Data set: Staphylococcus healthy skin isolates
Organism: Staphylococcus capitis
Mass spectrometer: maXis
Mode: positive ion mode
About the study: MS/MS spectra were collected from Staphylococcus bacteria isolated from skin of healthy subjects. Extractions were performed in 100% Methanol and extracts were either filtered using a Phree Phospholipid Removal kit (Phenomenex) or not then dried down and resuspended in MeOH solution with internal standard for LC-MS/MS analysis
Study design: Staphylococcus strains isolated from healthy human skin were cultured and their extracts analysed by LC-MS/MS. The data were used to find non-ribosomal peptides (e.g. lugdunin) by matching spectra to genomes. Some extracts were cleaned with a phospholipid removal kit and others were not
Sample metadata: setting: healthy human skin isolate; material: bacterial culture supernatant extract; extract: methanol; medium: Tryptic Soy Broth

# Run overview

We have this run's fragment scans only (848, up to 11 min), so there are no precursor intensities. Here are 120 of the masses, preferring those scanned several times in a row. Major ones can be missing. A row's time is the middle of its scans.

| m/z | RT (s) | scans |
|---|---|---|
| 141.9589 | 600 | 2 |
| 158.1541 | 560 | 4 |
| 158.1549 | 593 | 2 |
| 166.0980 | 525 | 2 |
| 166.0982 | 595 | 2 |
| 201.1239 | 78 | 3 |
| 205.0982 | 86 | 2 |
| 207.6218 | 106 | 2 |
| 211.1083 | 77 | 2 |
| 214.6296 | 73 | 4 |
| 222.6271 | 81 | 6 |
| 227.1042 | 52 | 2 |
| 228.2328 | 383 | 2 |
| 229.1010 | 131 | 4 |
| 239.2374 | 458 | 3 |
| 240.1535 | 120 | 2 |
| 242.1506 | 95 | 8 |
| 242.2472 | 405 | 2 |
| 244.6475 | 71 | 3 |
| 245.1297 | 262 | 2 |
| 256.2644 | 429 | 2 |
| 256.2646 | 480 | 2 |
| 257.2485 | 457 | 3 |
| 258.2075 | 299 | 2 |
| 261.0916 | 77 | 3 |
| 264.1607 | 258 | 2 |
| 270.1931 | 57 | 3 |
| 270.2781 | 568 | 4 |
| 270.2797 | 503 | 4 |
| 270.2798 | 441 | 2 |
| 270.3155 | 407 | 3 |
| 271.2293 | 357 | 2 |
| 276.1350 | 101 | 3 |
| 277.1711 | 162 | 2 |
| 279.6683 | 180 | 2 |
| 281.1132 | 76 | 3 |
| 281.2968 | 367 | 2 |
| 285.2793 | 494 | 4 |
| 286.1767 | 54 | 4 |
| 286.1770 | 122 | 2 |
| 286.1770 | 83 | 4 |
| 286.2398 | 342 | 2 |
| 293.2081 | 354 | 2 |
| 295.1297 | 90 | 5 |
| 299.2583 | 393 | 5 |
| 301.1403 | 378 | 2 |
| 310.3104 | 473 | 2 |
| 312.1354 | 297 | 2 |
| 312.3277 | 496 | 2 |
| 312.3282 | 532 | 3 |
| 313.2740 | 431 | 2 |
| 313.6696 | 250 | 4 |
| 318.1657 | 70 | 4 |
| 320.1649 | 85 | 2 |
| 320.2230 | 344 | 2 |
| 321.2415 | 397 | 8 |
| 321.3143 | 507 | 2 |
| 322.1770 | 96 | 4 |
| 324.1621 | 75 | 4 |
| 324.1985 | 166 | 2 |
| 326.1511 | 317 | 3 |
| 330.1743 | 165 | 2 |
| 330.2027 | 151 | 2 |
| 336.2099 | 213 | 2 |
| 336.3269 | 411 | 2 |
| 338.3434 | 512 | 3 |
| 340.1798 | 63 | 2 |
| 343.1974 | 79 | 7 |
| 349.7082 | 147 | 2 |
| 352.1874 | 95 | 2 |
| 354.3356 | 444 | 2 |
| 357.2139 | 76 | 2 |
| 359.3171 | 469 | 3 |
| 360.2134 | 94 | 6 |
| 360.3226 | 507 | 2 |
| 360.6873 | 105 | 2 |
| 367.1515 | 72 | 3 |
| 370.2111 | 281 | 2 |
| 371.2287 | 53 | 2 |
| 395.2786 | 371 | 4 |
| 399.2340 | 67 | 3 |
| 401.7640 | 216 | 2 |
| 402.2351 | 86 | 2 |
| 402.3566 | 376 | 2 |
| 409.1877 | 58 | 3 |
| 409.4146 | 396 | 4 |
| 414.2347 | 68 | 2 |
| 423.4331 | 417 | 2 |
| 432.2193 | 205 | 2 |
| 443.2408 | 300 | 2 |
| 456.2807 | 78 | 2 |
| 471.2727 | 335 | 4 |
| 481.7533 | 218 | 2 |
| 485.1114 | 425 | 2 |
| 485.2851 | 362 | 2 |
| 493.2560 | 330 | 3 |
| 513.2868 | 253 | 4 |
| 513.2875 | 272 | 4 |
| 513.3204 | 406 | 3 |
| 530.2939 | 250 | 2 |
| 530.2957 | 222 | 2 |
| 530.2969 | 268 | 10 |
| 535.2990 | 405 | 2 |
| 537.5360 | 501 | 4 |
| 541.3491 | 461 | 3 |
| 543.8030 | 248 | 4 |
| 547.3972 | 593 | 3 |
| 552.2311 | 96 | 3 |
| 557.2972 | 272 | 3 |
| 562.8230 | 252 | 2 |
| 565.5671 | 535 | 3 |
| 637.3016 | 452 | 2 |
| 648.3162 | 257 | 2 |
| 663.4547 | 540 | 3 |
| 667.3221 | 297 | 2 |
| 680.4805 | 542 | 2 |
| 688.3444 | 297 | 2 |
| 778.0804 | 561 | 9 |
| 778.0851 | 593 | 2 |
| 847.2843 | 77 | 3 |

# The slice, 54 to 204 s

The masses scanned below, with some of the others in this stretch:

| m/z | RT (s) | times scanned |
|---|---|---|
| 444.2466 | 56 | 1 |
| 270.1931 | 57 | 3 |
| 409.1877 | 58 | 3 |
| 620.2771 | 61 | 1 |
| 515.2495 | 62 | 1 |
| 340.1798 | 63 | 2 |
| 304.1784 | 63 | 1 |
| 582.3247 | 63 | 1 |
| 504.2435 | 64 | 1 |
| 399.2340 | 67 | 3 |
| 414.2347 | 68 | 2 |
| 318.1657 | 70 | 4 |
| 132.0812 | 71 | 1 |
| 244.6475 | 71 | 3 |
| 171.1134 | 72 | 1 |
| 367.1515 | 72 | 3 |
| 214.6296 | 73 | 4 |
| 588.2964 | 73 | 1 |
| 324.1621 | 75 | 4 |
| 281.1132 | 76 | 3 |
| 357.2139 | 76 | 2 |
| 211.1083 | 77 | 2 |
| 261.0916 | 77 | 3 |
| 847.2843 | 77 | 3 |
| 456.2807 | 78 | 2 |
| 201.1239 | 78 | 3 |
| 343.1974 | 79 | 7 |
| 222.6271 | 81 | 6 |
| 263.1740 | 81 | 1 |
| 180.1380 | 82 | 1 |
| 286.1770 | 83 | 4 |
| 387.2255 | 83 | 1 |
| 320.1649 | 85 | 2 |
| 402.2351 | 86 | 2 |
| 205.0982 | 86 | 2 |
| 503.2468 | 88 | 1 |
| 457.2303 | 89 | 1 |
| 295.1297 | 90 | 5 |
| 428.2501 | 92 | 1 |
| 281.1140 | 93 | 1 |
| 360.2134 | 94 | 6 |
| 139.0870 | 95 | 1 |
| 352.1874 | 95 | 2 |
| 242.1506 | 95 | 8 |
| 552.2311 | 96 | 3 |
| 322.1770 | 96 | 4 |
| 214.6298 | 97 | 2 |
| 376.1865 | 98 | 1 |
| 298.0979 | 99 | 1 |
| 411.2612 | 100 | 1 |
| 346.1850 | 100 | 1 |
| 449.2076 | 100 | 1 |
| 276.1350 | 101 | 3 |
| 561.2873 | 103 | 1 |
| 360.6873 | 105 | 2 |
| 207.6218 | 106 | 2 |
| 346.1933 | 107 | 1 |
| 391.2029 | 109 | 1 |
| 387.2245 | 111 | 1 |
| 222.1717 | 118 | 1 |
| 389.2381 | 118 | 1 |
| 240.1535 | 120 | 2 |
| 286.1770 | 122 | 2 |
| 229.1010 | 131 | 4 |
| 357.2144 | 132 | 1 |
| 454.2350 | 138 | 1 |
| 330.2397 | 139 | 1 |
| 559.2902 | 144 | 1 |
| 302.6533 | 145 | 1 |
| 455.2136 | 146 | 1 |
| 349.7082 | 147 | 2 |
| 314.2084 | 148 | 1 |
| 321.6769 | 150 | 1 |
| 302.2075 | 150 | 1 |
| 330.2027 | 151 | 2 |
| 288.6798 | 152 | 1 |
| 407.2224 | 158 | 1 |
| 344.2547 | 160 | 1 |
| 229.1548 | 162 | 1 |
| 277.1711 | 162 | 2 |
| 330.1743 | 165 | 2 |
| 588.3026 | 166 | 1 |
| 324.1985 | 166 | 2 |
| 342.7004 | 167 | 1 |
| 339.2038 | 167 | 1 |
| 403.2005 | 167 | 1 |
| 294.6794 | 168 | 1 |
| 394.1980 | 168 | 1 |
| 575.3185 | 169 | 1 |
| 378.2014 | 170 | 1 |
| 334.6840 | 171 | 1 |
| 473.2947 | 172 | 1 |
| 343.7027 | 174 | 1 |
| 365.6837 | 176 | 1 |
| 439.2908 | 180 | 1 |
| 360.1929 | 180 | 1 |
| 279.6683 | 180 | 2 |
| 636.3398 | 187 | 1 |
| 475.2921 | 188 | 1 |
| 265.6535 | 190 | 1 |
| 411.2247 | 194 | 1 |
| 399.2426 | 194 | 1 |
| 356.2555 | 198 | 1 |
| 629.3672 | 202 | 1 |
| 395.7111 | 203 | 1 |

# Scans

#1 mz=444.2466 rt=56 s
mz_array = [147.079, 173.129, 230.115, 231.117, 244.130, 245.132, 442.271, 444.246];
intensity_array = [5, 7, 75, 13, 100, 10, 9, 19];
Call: Likely formula C19H33N5O7 ([M+H]+, ion C19H34N5O7+). This scan alone may not settle the call. Confidence 0.87.
Chance of each structure for C19H33N5O7 [M+H]+: CCC(C)C(NC(=O)C(N)CO)C(=O)N1CCCC1C(=O)NC(CCC(N)=O)C(=O)O (in silico), p=0.07 | CC(C)CC(NC(=O)C(N)CO)C(=O)N1CCCC1C(=O)NC(CCC(N)=O)C(=O)O (in silico), p=0.05 | none of these, p=0.88
Fragment ions: 444.246: C19H34N5O7+ (precursor) | 244.130: C10H18N3O4+ | 173.129: C8H17N2O2+

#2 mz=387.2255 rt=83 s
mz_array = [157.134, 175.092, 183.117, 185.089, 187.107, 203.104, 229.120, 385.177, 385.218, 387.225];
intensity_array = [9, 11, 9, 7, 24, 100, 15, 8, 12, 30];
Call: Best ion formula, uncertain: C22H31N2O4+. Confidence 0.54.
Fragment ions: 387.225: C22H31N2O4+ (precursor) | 203.104: C8H15N2O4+ | 187.107: C8H15N2O3+ | 183.117: C14H15+ | 157.134: C8H17N2O+

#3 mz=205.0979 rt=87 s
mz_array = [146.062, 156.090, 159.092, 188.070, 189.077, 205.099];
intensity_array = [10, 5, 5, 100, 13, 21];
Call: [M+H]+ of C11H12N2O2, probably Tryptophan, NC(Cc1c[nH]c2ccccc12)C(=O)O. Confidence 0.76.
Chance of each structure for C11H12N2O2 [M+H]+: Tryptophan, NC(Cc1c[nH]c2ccccc12)C(=O)O, p=0.76 | none of these, p=0.24
Fragment ions: 205.099: C11H13N2O2+ (precursor) | 188.070: C11H10NO2+ (NH3 lost) | 159.092: C10H11N2+ tryptophan immonium

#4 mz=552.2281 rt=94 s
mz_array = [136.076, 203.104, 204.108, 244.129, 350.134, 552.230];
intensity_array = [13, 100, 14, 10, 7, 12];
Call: [M+H]+ of C24H33N5O10; a weak lead is CC(NC(=O)C(N)CC(=O)O)C(=O)NC(Cc1ccc(O)cc1)C(=O)N1CCCC1C(=O)NC(CO)C(=O)O or something close to it. Confidence 0.51. Class: Polypeptides.
Fragment ions: 552.230: C24H34N5O10+ (precursor) | 244.129: C10H18N3O4+ | 203.104: C8H15N2O4+ | 136.076: C8H10NO+

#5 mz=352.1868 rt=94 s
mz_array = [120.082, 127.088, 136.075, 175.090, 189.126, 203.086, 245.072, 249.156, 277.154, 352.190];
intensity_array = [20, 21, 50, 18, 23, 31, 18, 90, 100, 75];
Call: Best ion formula, uncertain: C17H26N3O5+. Confidence 0.58.
Chance of each structure for C17H25N3O5 [M+H]+: Tyr-Leu-Gly, CC(C)CC(NC(=O)C(N)Cc1ccc(O)cc1)C(=O)NCC(=O)O, p=0.21 | Tyr-Ile-Gly, CCC(C)C(NC(=O)C(N)Cc1ccc(O)cc1)C(=O)NCC(=O)O, p=0.13 | Leu-Tyr-Gly, CC(C)CC(N)C(=O)NC(Cc1ccc(O)cc1)C(=O)NCC(=O)O, p=0.04 | none of these, p=0.62
Fragment ions: 352.190: C17H26N3O5+ (precursor) | 277.154: C15H21N2O3+ (C2H5NO2 lost) | 203.086: C16H11+ | 189.126: C13H17O+ | 136.075: C8H10NO+ | 127.088: C6H11N2O+ | 120.082: C8H10N+

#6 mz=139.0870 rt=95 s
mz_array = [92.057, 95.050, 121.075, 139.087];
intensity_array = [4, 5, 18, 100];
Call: Best ion formula, uncertain: C7H11N2O+. Confidence 0.62.
Chance of each structure for C7H10N2O [M+H]+: 2,3,3a,4-tetrahydro-1H-indazol-4-ol, OC1C=CC=C2NNCC21, p=0.37 | (5-cyclopropyl-1H-imidazol-2-yl)methanol, OCc1ncc(C2CC2)[nH]1, p=0.04 | none of these, p=0.59
Fragment ions: 139.087: C7H11N2O+ (precursor) | 121.075: C7H9N2+ (H2O lost) | 95.050: C6H7O+ (CH4N2 lost)

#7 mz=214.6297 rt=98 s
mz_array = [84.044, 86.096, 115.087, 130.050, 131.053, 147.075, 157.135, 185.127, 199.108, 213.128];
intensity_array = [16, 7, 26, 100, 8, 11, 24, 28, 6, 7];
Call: Formula: undetermined. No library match.

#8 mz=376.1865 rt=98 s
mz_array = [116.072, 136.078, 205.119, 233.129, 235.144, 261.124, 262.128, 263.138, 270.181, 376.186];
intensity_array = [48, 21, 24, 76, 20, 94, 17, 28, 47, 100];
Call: Likely formula C19H25N3O5 ([M+H]+, ion C19H26N3O5+). This scan alone may not settle the call. Confidence 0.80.
Chance of each structure for C19H25N3O5 [M+H]+: Pro-Tyr-Pro, O=C(NC(Cc1ccc(O)cc1)C(=O)N1CCCC1C(=O)O)C1CCCN1, p=0.12 | none of these, p=0.88
Fragment ions: 376.186: C19H26N3O5+ (precursor) | 263.138: C14H19N2O3+ | 261.124: C14H17N2O3+ | 235.144: C13H19N2O2+ | 233.129: C13H17N2O2+ | 205.119: C8H17N2O4+ | 116.072: C5H10NO2+

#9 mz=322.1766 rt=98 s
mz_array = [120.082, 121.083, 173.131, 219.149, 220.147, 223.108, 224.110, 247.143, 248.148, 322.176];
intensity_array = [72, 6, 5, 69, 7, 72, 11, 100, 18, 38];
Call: [M+H]+ of C16H23N3O4; probably Val-Phe-Gly, CC(C)C(N)C(=O)NC(Cc1ccccc1)C(=O)NCC(=O)O or a near isomer. Confidence 0.76. Class: Polypeptides.
Fragment ions: 322.176: C16H24N3O4+ (precursor) | 247.143: C14H19N2O2+ (C2H5NO2 lost) | 223.108: C11H15N2O3+ (C5H9NO lost) | 219.149: C13H19N2O+ | 173.131: C13H17+ | 120.082: C8H10N+

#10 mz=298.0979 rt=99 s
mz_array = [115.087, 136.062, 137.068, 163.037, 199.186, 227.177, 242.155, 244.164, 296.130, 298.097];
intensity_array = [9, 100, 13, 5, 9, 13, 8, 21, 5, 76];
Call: Tentatively 5'-methylthioadenosine, CSCC1OC(n2cnc3c(N)ncnc32)C(O)C1O (C11H15N5O3S, [M+H]+). This scan alone may not settle the call. Confidence 0.54.
Chance of each structure for C11H15N5O3S [M+H]+: 5'-methylthioadenosine, CSCC1OC(n2cnc3c(N)ncnc32)C(O)C1O, p=0.54 | CSC1C(O)C(CO)OC1n1cnc2c(N)ncnc21, p=0.14 | CC1(n2cnc3c(N)ncnc32)OC(CO)C(O)C1S, p=0.04 | CC(O)C1OC(n2cnc3c(N)ncnc32)C(S)C1O, p=0.03 | none of these, p=0.25
Fragment ions: 298.097: C11H16N5O3S+ (precursor) | 136.062: C5H6N5+ | 115.087: C5H11N2O+

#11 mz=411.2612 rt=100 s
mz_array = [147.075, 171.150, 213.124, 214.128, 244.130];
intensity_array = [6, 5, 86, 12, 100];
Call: [M+H]+ of C20H34N4O5; probably CC(C)C(N)C(=O)NC(C(=O)N1CCCC1C(=O)N1CCCC1C(=O)O)C(C)C or a near isomer. Confidence 0.74.
Fragment ions: 244.130: C10H18N3O4+ | 213.124: C10H17N2O3+ | 171.150: C9H19N2O+ | 147.075: C5H11N2O3+

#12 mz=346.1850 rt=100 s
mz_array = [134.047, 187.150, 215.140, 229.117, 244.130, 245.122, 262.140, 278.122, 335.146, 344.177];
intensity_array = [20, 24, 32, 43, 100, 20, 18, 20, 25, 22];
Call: Losses from the precursor: C5H8 to 278.122. Formula: undetermined. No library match.

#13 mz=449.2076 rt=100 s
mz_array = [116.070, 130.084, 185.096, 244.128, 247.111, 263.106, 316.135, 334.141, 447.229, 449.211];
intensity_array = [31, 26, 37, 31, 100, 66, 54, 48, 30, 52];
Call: [M+H]+ of C18H32N4O7S; a weak lead is CSCCC(NC(=O)C(NC(=O)C(N)C(C)O)C(C)O)C(=O)N1CCCC1C(=O)O or something close to it. Confidence 0.50. Class: Carboxylic acids and derivatives. This scan alone may not settle the call.
Chance of each structure for C18H32N4O7S [M+H]+: CSCCC(NC(=O)C(NC(=O)C(N)C(C)O)C(C)O)C(=O)N1CCCC1C(=O)O, p=0.31 | none of these, p=0.69
Fragment ions: 449.211: C18H33N4O7S+ (precursor) | 263.106: C10H19N2O4S+ | 247.111: C10H19N2O3S+ | 244.128: C10H18N3O4+ | 185.096: C13H13O+ | 116.070: C5H10NO2+

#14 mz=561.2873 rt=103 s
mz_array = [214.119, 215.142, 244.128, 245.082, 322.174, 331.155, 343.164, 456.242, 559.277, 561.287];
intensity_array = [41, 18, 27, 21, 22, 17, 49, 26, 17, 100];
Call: Likely formula C23H40N6O10 ([M+H]+, ion C23H41N6O10+). This scan alone may not settle the call. Confidence 0.93.
Fragment ions: 561.287: C23H41N6O10+ (precursor) | 456.242: C20H34N5O7+ | 343.164: C14H23N4O6+ | 331.155: C8H23N6O8+ | 244.128: C10H18N3O4+ | 215.142: C15H19O+ | 214.119: C9H16N3O3+

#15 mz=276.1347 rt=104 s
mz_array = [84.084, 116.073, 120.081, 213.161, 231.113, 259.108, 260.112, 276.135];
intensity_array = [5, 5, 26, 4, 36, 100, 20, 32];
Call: [M+H]+ of C14H17N3O3; a weak lead is Cyclo(S-Phe-S-Gln), NC(=O)CCC1NC(=O)C(Cc2ccccc2)NC1=O or something close to it. Confidence 0.62. Class: Carboxylic acids and derivatives.
Fragment ions: 276.135: C14H18N3O3+ (precursor) | 259.108: C14H15N2O3+ (NH3 lost) | 231.113: C13H15N2O2+ (CH3NO lost) | 120.081: C8H10N+

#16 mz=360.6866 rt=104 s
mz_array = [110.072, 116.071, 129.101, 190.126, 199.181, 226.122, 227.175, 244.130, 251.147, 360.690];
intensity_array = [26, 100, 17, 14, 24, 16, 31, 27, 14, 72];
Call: Low-mass fragments fit 116.071 C5H10NO2+. Formula: undetermined. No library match.

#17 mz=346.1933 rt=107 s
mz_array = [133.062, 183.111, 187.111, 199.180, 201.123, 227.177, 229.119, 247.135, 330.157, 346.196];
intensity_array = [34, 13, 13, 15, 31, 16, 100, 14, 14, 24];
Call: Likely formula C15H27N3O6 ([M+H]+, ion C15H28N3O6+). This scan alone may not settle the call. Confidence 0.71.
Chance of each structure for C15H27N3O6 [M+H]+: Glu-Val-Val, CC(C)C(NC(=O)C(NC(=O)C(N)CCC(=O)O)C(C)C)C(=O)O, p=0.28 | Val-Glu-Val, CC(C)C(N)C(=O)NC(CCC(=O)O)C(=O)NC(C(=O)O)C(C)C, p=0.03 | none of these, p=0.69
Fragment ions: 346.196: C15H28N3O6+ (precursor) | 229.119: C10H17N2O4+ | 227.177: C12H23N2O2+ | 201.123: C9H17N2O3+ | 199.180: C11H23N2O+ | 187.111: C13H15O+ | 183.111: C9H15N2O2+ | 133.062: C4H9N2O3+

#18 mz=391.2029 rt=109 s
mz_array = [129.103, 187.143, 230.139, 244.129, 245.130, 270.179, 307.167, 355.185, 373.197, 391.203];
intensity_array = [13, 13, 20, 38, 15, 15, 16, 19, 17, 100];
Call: Losses from the precursor: 2 H2O to 355.185. Formula: undetermined. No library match.

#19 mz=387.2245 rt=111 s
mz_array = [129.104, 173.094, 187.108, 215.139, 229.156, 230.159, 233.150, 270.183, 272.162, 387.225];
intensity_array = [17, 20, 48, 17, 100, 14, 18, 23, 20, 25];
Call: Likely formula C17H30N4O6 ([M+H]+, ion C17H31N4O6+). Confidence 0.84.
Fragment ions: 387.225: C17H31N4O6+ (precursor) | 272.162: C12H22N3O4+ | 233.150: C10H21N2O4+ | 229.156: C11H21N2O3+ | 215.139: C10H19N2O3+ | 187.108: C8H15N2O3+ | 173.094: C7H13N2O3+ | 129.104: C6H13N2O+

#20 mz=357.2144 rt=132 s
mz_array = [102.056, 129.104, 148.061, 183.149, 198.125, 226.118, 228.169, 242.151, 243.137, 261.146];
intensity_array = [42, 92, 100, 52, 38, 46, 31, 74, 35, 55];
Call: Likely formula C16H28N4O5 ([M+H]+, ion C16H29N4O5+). This scan alone may not settle the call. Confidence 0.86.
Chance of each structure for C16H28N4O5 [M+H]+: Pro-Gln-Ile, CCC(C)C(NC(=O)C(CCC(N)=O)NC(=O)C1CCCN1)C(=O)O, p=0.14 | none of these, p=0.86
Fragment ions: 242.151: C11H20N3O3+ | 228.169: C11H22N3O2+ | 226.118: C10H16N3O3+ | 183.149: C10H19N2O+ | 148.061: C5H10NO4+ | 129.104: C6H13N2O+ | 102.056: C4H8NO2+

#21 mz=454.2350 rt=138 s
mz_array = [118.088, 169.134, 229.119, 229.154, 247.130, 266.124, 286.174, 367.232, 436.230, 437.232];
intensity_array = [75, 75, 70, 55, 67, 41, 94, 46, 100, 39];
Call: Low-mass fragments fit 118.088 C5H12NO2+. Tentative formulas, best first: C22H36N3O5S+, score 0.42. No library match.

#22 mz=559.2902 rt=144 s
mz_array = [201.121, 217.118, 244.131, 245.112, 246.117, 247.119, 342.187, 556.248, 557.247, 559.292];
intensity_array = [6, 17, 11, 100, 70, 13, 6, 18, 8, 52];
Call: Best ion formula, uncertain: C24H43N6O7S+. Confidence 0.51.
Chance of each structure for C24H42N6O7S [M+H]+: CCC(C)C(NC(=O)C1CCCN1C(=O)C(N)CCSC)C(=O)NC(CCC(N)=O)C(=O)NC(C)C(=O)O, p=0.12 | CSCCC(N)C(=O)N1CCCC1C(=O)NC(CC(C)C)C(=O)NC(CCC(N)=O)C(=O)NC(C)C(=O)O (in silico), p=0.05 | none of these, p=0.83

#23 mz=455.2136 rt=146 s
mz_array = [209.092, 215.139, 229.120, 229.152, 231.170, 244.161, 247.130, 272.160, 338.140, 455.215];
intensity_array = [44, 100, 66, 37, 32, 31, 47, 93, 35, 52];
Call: Ion formula C20H31N4O8+; adduct and structure open. This scan alone may not settle the call. Confidence 0.92.
Fragment ions: 455.215: C20H31N4O8+ (precursor) | 272.160: C12H22N3O4+ | 231.170: C11H23N2O3+ | 229.152: C11H21N2O3+ | 215.139: C10H19N2O3+ | 209.092: C10H13N2O3+

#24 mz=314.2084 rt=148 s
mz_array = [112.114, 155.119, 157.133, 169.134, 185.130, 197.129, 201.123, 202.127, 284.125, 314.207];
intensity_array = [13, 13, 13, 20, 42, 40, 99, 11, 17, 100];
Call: Ion formula C15H28N3O4+; adduct and structure open. Confidence 0.97. Class: Carboxylic acids and derivatives. This scan alone may not settle the call.
Fragment ions: 314.207: C15H28N3O4+ (precursor) | 201.123: C9H17N2O3+ | 197.129: C10H17N2O2+ | 185.130: C9H17N2O2+ | 169.134: C9H17N2O+ | 157.133: C8H17N2O+ | 155.119: C8H15N2O+

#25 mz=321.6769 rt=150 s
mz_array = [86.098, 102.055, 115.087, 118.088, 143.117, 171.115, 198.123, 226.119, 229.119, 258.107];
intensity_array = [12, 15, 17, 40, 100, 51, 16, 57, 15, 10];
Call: Low-mass fragments fit 118.088 C5H12NO2+, 115.087 C5H11N2O+, 102.055 C4H8NO2+, 86.098 C5H12N+. Formula: undetermined. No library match.

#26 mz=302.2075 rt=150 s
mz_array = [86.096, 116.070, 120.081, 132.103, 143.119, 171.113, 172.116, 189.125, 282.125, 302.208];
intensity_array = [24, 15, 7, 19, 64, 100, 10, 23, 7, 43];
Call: Best ion formula, uncertain: C14H28N3O4+. This scan alone may not settle the call. Confidence 0.76.
Chance of each structure for C14H27N3O4 [M+H]+: CC(C)CC(N)C(=O)NCC(=O)NC(CC(C)C)C(=O)O, p=0.05 | Gly-Leu-Leu, CC(C)CC(NC(=O)C(CC(C)C)NC(=O)CN)C(=O)O, p=0.04 | Gly-Leu-Ile, CCC(C)C(NC(=O)C(CC(C)C)NC(=O)CN)C(=O)O, p=0.04 | Gly-Ile-Leu, CCC(C)C(NC(=O)CN)C(=O)NC(CC(C)C)C(=O)O, p=0.03 | none of these, p=0.84
Fragment ions: 302.208: C14H28N3O4+ (precursor) | 189.125: C8H17N2O3+ | 171.113: C8H15N2O2+ | 143.119: C7H15N2O+ | 132.103: C6H14NO2+ | 120.081: C8H10N+ | 116.070: C5H10NO2+ | 86.096: C5H12N+

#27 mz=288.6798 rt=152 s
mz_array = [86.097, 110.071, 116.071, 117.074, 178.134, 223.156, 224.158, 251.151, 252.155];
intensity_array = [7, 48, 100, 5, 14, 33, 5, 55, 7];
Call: Low-mass fragments fit 86.097 C5H12N+. Formula: undetermined. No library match.

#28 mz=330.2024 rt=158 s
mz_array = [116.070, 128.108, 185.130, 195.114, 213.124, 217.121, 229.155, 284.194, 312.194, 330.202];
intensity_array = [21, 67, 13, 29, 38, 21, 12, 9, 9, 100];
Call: Best ion formula, uncertain: C15H28N3O5+. Confidence 0.77.
Fragment ions: 330.202: C15H28N3O5+ (precursor) | 312.194: C15H26N3O4+ (H2O lost) | 284.194: C14H26N3O3+ (CH2O2 lost) | 229.155: C11H21N2O3+ | 213.124: C10H17N2O3+ | 195.114: C10H15N2O2+ | 128.108: C7H14NO+ | 116.070: C5H10NO2+

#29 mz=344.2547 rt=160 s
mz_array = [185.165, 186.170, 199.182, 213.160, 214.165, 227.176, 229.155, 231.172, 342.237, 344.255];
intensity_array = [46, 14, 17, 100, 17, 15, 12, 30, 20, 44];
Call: [M+H]+ of C17H33N3O4; a weak lead is Ile-Val-Leu, CCC(C)C(N)C(=O)NC(C(=O)NC(CC(C)C)C(=O)O)C(C)C or something close to it. Confidence 0.50. Class: Polypeptides.
Fragment ions: 344.255: C17H34N3O4+ (precursor) | 229.155: C11H21N2O3+ | 227.176: C12H23N2O2+ | 213.160: C11H21N2O2+ | 199.182: C11H23N2O+ | 185.165: C10H21N2O+

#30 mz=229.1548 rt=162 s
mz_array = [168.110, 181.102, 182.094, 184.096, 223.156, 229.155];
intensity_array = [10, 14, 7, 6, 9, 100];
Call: Ion formula C11H21N2O3+; adduct and structure open. This scan alone may not settle the call.

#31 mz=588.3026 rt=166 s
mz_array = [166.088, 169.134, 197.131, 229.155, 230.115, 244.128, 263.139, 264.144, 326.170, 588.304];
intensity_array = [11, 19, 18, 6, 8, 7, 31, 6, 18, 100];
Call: [M+H]+ of C29H41N5O8; probably CC(C)C(NC(=O)C1CCCN1)C(=O)NC(CCC(=O)O)C(=O)N1CCCC1C(=O)NC(Cc1ccccc1)C(=O)O or a near isomer. Confidence 0.76. Class: Polypeptides.
Fragment ions: 588.304: C29H42N5O8+ (precursor) | 263.139: C14H19N2O3+ | 229.155: C11H21N2O3+ | 197.131: C15H17+ | 169.134: C9H17N2O+

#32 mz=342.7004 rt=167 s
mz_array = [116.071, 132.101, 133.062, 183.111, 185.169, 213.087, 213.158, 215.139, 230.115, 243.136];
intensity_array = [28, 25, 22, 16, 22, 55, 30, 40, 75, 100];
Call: Low-mass fragments fit 116.071 C5H10NO2+. Formula: undetermined. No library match.

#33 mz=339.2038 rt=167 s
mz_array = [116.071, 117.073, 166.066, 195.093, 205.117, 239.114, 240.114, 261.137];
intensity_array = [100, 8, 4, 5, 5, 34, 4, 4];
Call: Best ion formula, uncertain: C16H27N4O4+. Confidence 0.77.
Fragment ions: 240.114: C14H14N3O+ | 239.114: C10H15N4O3+ | 205.117: C8H17N2O4+ | 195.093: C13H11N2+ | 166.066: C12H8N+ | 116.071: C5H10NO2+

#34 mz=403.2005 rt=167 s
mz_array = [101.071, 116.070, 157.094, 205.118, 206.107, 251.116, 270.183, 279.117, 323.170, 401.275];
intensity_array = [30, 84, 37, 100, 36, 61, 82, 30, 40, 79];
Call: Low-mass fragments fit 116.070 C5H10NO2+, 101.071 C4H9N2O+. Formula: undetermined. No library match.

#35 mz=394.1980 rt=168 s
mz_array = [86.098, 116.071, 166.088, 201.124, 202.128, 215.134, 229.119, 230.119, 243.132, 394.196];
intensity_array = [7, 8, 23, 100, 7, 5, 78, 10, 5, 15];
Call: [M+H]+ of C19H27N3O6; a weak lead is Asp-Ile-Phe, CCC(C)C(NC(=O)C(N)CC(=O)O)C(=O)NC(Cc1ccccc1)C(=O)O or something close to it. Confidence 0.50.
Chance of each structure for C19H27N3O6 [M+H]+: Asp-Ile-Phe, CCC(C)C(NC(=O)C(N)CC(=O)O)C(=O)NC(Cc1ccccc1)C(=O)O, p=0.06 | Asp-Leu-Phe, CC(C)CC(NC(=O)C(N)CC(=O)O)C(=O)NC(Cc1ccccc1)C(=O)O, p=0.04 | none of these, p=0.90
Fragment ions: 394.196: C19H28N3O6+ (precursor) | 243.132: C11H19N2O4+ | 229.119: C10H17N2O4+ | 201.124: C9H17N2O3+ | 166.088: C9H12NO2+ | 116.071: C5H10NO2+ | 86.098: C5H12N+

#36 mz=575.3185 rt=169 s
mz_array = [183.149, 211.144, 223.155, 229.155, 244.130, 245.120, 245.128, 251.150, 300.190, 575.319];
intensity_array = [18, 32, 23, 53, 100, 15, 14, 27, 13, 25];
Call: Likely formula C26H44N6O7 ([M+Na]+, ion C26H44N6NaO7+). Another ion of the same compound would help confirm this. Confidence 0.76.
Fragment ions: 575.319: C26H44N6NaO7+ (precursor) | 183.149: C10H19N2O+

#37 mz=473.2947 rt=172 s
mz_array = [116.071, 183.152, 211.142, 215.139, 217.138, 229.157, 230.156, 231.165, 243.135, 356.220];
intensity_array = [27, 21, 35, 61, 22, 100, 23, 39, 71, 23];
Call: Likely formula C22H40N4O7 ([M+H]+, ion C22H41N4O7+). This scan alone may not settle the call. Confidence 0.92.
Fragment ions: 230.156: C15H20NO+ | 215.139: C10H19N2O3+ | 211.142: C11H19N2O2+ | 116.071: C5H10NO2+

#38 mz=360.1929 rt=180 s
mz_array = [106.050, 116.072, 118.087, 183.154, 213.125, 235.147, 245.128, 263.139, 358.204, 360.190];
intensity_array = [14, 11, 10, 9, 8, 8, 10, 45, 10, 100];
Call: Low-mass fragments fit 118.087 C5H12NO2+, 116.072 C5H10NO2+. Formula: undetermined. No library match.

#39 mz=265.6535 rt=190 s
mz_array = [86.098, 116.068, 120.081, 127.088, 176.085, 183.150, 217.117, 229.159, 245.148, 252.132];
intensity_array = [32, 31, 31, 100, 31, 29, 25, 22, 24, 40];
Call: Formula: undetermined. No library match.

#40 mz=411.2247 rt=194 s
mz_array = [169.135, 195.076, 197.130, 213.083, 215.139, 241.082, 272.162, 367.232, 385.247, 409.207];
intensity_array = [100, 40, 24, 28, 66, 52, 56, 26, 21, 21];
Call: Low-mass fragments fit 169.135 C9H17N2O+. Formula: undetermined. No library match.

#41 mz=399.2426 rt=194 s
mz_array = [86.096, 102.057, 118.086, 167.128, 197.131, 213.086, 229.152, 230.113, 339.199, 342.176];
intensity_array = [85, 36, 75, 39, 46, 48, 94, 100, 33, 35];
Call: Low-mass fragments fit 118.086 C5H12NO2+, 102.057 C4H8NO2+, 86.096 C5H12N+. Formula: undetermined. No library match.

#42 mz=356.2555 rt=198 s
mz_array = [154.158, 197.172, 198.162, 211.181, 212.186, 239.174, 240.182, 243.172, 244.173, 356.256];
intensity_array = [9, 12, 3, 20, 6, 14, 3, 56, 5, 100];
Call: Best ion formula, uncertain: C18H34N3O4+. This scan alone may not settle the call. Confidence 0.80.
Fragment ions: 356.256: C18H34N3O4+ (precursor) | 239.174: C13H23N2O2+ | 211.181: C12H23N2O+ | 154.158: C10H20N+

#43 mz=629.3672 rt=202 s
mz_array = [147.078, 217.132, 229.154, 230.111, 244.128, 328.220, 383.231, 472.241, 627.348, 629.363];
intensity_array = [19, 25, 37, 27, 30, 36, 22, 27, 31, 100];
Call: Likely formula C32H48N6O7 ([M+H]+, ion C32H49N6O7+). This scan alone may not settle the call. Confidence 0.80.
Chance of each structure for C32H48N6O7 [M+H]+: CCC(C)C(NC(=O)C1CCCN1C(=O)C(Cc1ccccc1)NC(=O)C1CCCN1C(=O)CN)C(=O)NC(C(=O)O)C(C)C, p=0.24 | CC(C)CC(NC(=O)C1CCCN1C(=O)C(Cc1ccccc1)NC(=O)C1CCCN1C(=O)CN)C(=O)NC(C(=O)O)C(C)C (in silico), p=0.03 | none of these, p=0.73
Fragment ions: 629.363: C32H49N6O7+ (precursor) | 472.241: C25H34N3O6+ | 244.128: C10H18N3O4+ | 229.154: C11H21N2O3+

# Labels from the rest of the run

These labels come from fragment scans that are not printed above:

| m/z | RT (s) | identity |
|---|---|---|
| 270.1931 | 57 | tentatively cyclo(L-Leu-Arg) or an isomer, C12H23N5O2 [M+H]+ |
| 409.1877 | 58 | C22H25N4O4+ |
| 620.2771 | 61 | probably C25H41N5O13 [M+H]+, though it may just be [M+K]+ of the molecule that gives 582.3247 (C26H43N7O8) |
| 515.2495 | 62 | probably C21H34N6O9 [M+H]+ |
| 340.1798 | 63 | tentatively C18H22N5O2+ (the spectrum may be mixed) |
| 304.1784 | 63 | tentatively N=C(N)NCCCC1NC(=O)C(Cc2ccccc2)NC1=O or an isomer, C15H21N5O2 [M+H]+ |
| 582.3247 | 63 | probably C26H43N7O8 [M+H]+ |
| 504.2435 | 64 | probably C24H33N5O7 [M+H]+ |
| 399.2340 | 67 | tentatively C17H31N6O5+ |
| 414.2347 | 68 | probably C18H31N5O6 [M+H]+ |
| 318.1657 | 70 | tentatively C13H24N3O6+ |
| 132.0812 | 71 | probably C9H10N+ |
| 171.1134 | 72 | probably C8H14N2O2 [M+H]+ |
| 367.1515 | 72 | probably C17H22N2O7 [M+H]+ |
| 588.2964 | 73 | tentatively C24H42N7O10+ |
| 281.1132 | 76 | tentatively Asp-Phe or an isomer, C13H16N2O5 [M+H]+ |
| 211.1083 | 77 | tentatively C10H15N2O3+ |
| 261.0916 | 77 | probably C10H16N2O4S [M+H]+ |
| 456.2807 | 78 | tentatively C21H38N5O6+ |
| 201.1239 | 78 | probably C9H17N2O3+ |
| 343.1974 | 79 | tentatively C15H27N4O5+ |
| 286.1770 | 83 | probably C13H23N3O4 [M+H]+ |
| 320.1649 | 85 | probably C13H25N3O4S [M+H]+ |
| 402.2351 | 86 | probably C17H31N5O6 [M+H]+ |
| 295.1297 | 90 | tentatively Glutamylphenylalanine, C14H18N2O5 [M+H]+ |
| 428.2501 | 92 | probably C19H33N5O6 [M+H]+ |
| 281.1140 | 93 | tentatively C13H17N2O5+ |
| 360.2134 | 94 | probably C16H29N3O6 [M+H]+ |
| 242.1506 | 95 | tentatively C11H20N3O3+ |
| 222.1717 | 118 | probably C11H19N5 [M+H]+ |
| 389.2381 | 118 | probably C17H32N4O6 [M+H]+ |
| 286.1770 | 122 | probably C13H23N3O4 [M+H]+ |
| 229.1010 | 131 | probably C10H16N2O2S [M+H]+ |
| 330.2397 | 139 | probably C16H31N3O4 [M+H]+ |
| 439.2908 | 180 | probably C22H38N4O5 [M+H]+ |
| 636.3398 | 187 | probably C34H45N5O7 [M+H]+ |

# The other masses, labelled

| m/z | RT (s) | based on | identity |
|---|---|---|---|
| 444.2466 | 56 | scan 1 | probably C19H33N5O7 [M+H]+ |
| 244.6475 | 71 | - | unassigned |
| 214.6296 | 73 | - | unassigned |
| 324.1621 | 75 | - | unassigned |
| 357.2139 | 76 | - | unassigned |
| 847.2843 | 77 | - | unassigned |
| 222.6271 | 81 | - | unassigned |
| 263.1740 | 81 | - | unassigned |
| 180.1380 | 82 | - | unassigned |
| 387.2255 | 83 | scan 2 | tentatively C22H31N2O4+ |
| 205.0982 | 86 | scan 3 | likely Tryptophan, C11H12N2O2 [M+H]+ |
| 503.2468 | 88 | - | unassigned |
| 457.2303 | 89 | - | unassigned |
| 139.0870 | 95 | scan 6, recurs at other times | tentatively C7H11N2O+ (perhaps background, or a peak's tail) |
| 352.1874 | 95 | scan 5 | tentatively C17H26N3O5+ |
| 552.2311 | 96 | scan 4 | tentatively CC(NC(=O)C(N)CC(=O)O)C(=O)NC(Cc1ccc(O)cc1)C(=O)N1CCCC1C(=O)NC(CO)C(=O)O or an isomer, C24H33N5O10 [M+H]+ |
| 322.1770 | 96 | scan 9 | likely Val-Phe-Gly or an isomer, C16H23N3O4 [M+H]+ |
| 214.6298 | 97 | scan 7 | unassigned |
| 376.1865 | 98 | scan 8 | probably C19H25N3O5 [M+H]+ |
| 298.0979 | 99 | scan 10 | tentatively 5'-methylthioadenosine, C11H15N5O3S [M+H]+ |
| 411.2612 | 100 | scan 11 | likely CC(C)C(N)C(=O)NC(C(=O)N1CCCC1C(=O)N1CCCC1C(=O)O)C(C)C or an isomer, C20H34N4O5 [M+H]+ |
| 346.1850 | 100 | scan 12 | unassigned |
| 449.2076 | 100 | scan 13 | tentatively CSCCC(NC(=O)C(NC(=O)C(N)C(C)O)C(C)O)C(=O)N1CCCC1C(=O)O or an isomer, C18H32N4O7S [M+H]+ |
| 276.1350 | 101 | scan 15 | tentatively Cyclo(S-Phe-S-Gln) or an isomer, C14H17N3O3 [M+H]+ |
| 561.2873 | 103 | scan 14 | probably C23H40N6O10 [M+H]+ |
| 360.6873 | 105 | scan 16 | unassigned |
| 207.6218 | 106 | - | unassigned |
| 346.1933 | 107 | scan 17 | probably C15H27N3O6 [M+H]+ |
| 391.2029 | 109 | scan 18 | unassigned |
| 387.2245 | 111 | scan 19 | probably C17H30N4O6 [M+H]+ |
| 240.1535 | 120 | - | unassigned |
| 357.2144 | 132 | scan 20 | probably C16H28N4O5 [M+H]+ |
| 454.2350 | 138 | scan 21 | unassigned |
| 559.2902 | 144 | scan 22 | tentatively C24H43N6O7S+ |
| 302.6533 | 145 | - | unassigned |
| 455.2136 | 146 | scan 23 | probably C20H31N4O8+ |
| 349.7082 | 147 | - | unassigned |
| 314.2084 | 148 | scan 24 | probably C15H28N3O4+ |
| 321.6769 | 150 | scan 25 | unassigned |
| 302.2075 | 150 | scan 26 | tentatively C14H28N3O4+ |
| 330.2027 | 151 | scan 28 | tentatively C15H28N3O5+ |
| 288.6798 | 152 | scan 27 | unassigned |
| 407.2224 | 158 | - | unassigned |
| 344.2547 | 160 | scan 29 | tentatively Ile-Val-Leu or an isomer, C17H33N3O4 [M+H]+ |
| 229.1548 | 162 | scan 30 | probably C11H21N2O3+ |
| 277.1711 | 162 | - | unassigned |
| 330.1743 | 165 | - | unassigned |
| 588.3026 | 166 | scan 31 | likely CC(C)C(NC(=O)C1CCCN1)C(=O)NC(CCC(=O)O)C(=O)N1CCCC1C(=O)NC(Cc1ccccc1)C(=O)O or an isomer, C29H41N5O8 [M+H]+ |
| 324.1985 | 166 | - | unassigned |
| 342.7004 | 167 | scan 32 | unassigned |
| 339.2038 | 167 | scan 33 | tentatively C16H27N4O4+ |
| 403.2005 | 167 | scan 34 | unassigned |
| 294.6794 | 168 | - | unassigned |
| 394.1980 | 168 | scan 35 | tentatively Asp-Ile-Phe or an isomer, C19H27N3O6 [M+H]+ |
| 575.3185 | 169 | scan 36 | probably C26H44N6O7 [M+Na]+ |
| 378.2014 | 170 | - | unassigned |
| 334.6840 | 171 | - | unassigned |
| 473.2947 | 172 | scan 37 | probably C22H40N4O7 [M+H]+ |
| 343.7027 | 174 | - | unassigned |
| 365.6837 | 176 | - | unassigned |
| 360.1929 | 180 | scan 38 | unassigned |
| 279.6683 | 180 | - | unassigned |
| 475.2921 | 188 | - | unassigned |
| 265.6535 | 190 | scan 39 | unassigned |
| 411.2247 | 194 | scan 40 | unassigned |
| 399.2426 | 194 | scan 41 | unassigned |
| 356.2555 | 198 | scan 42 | tentatively C18H34N3O4+ |
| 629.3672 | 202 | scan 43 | probably C32H48N6O7 [M+H]+ |
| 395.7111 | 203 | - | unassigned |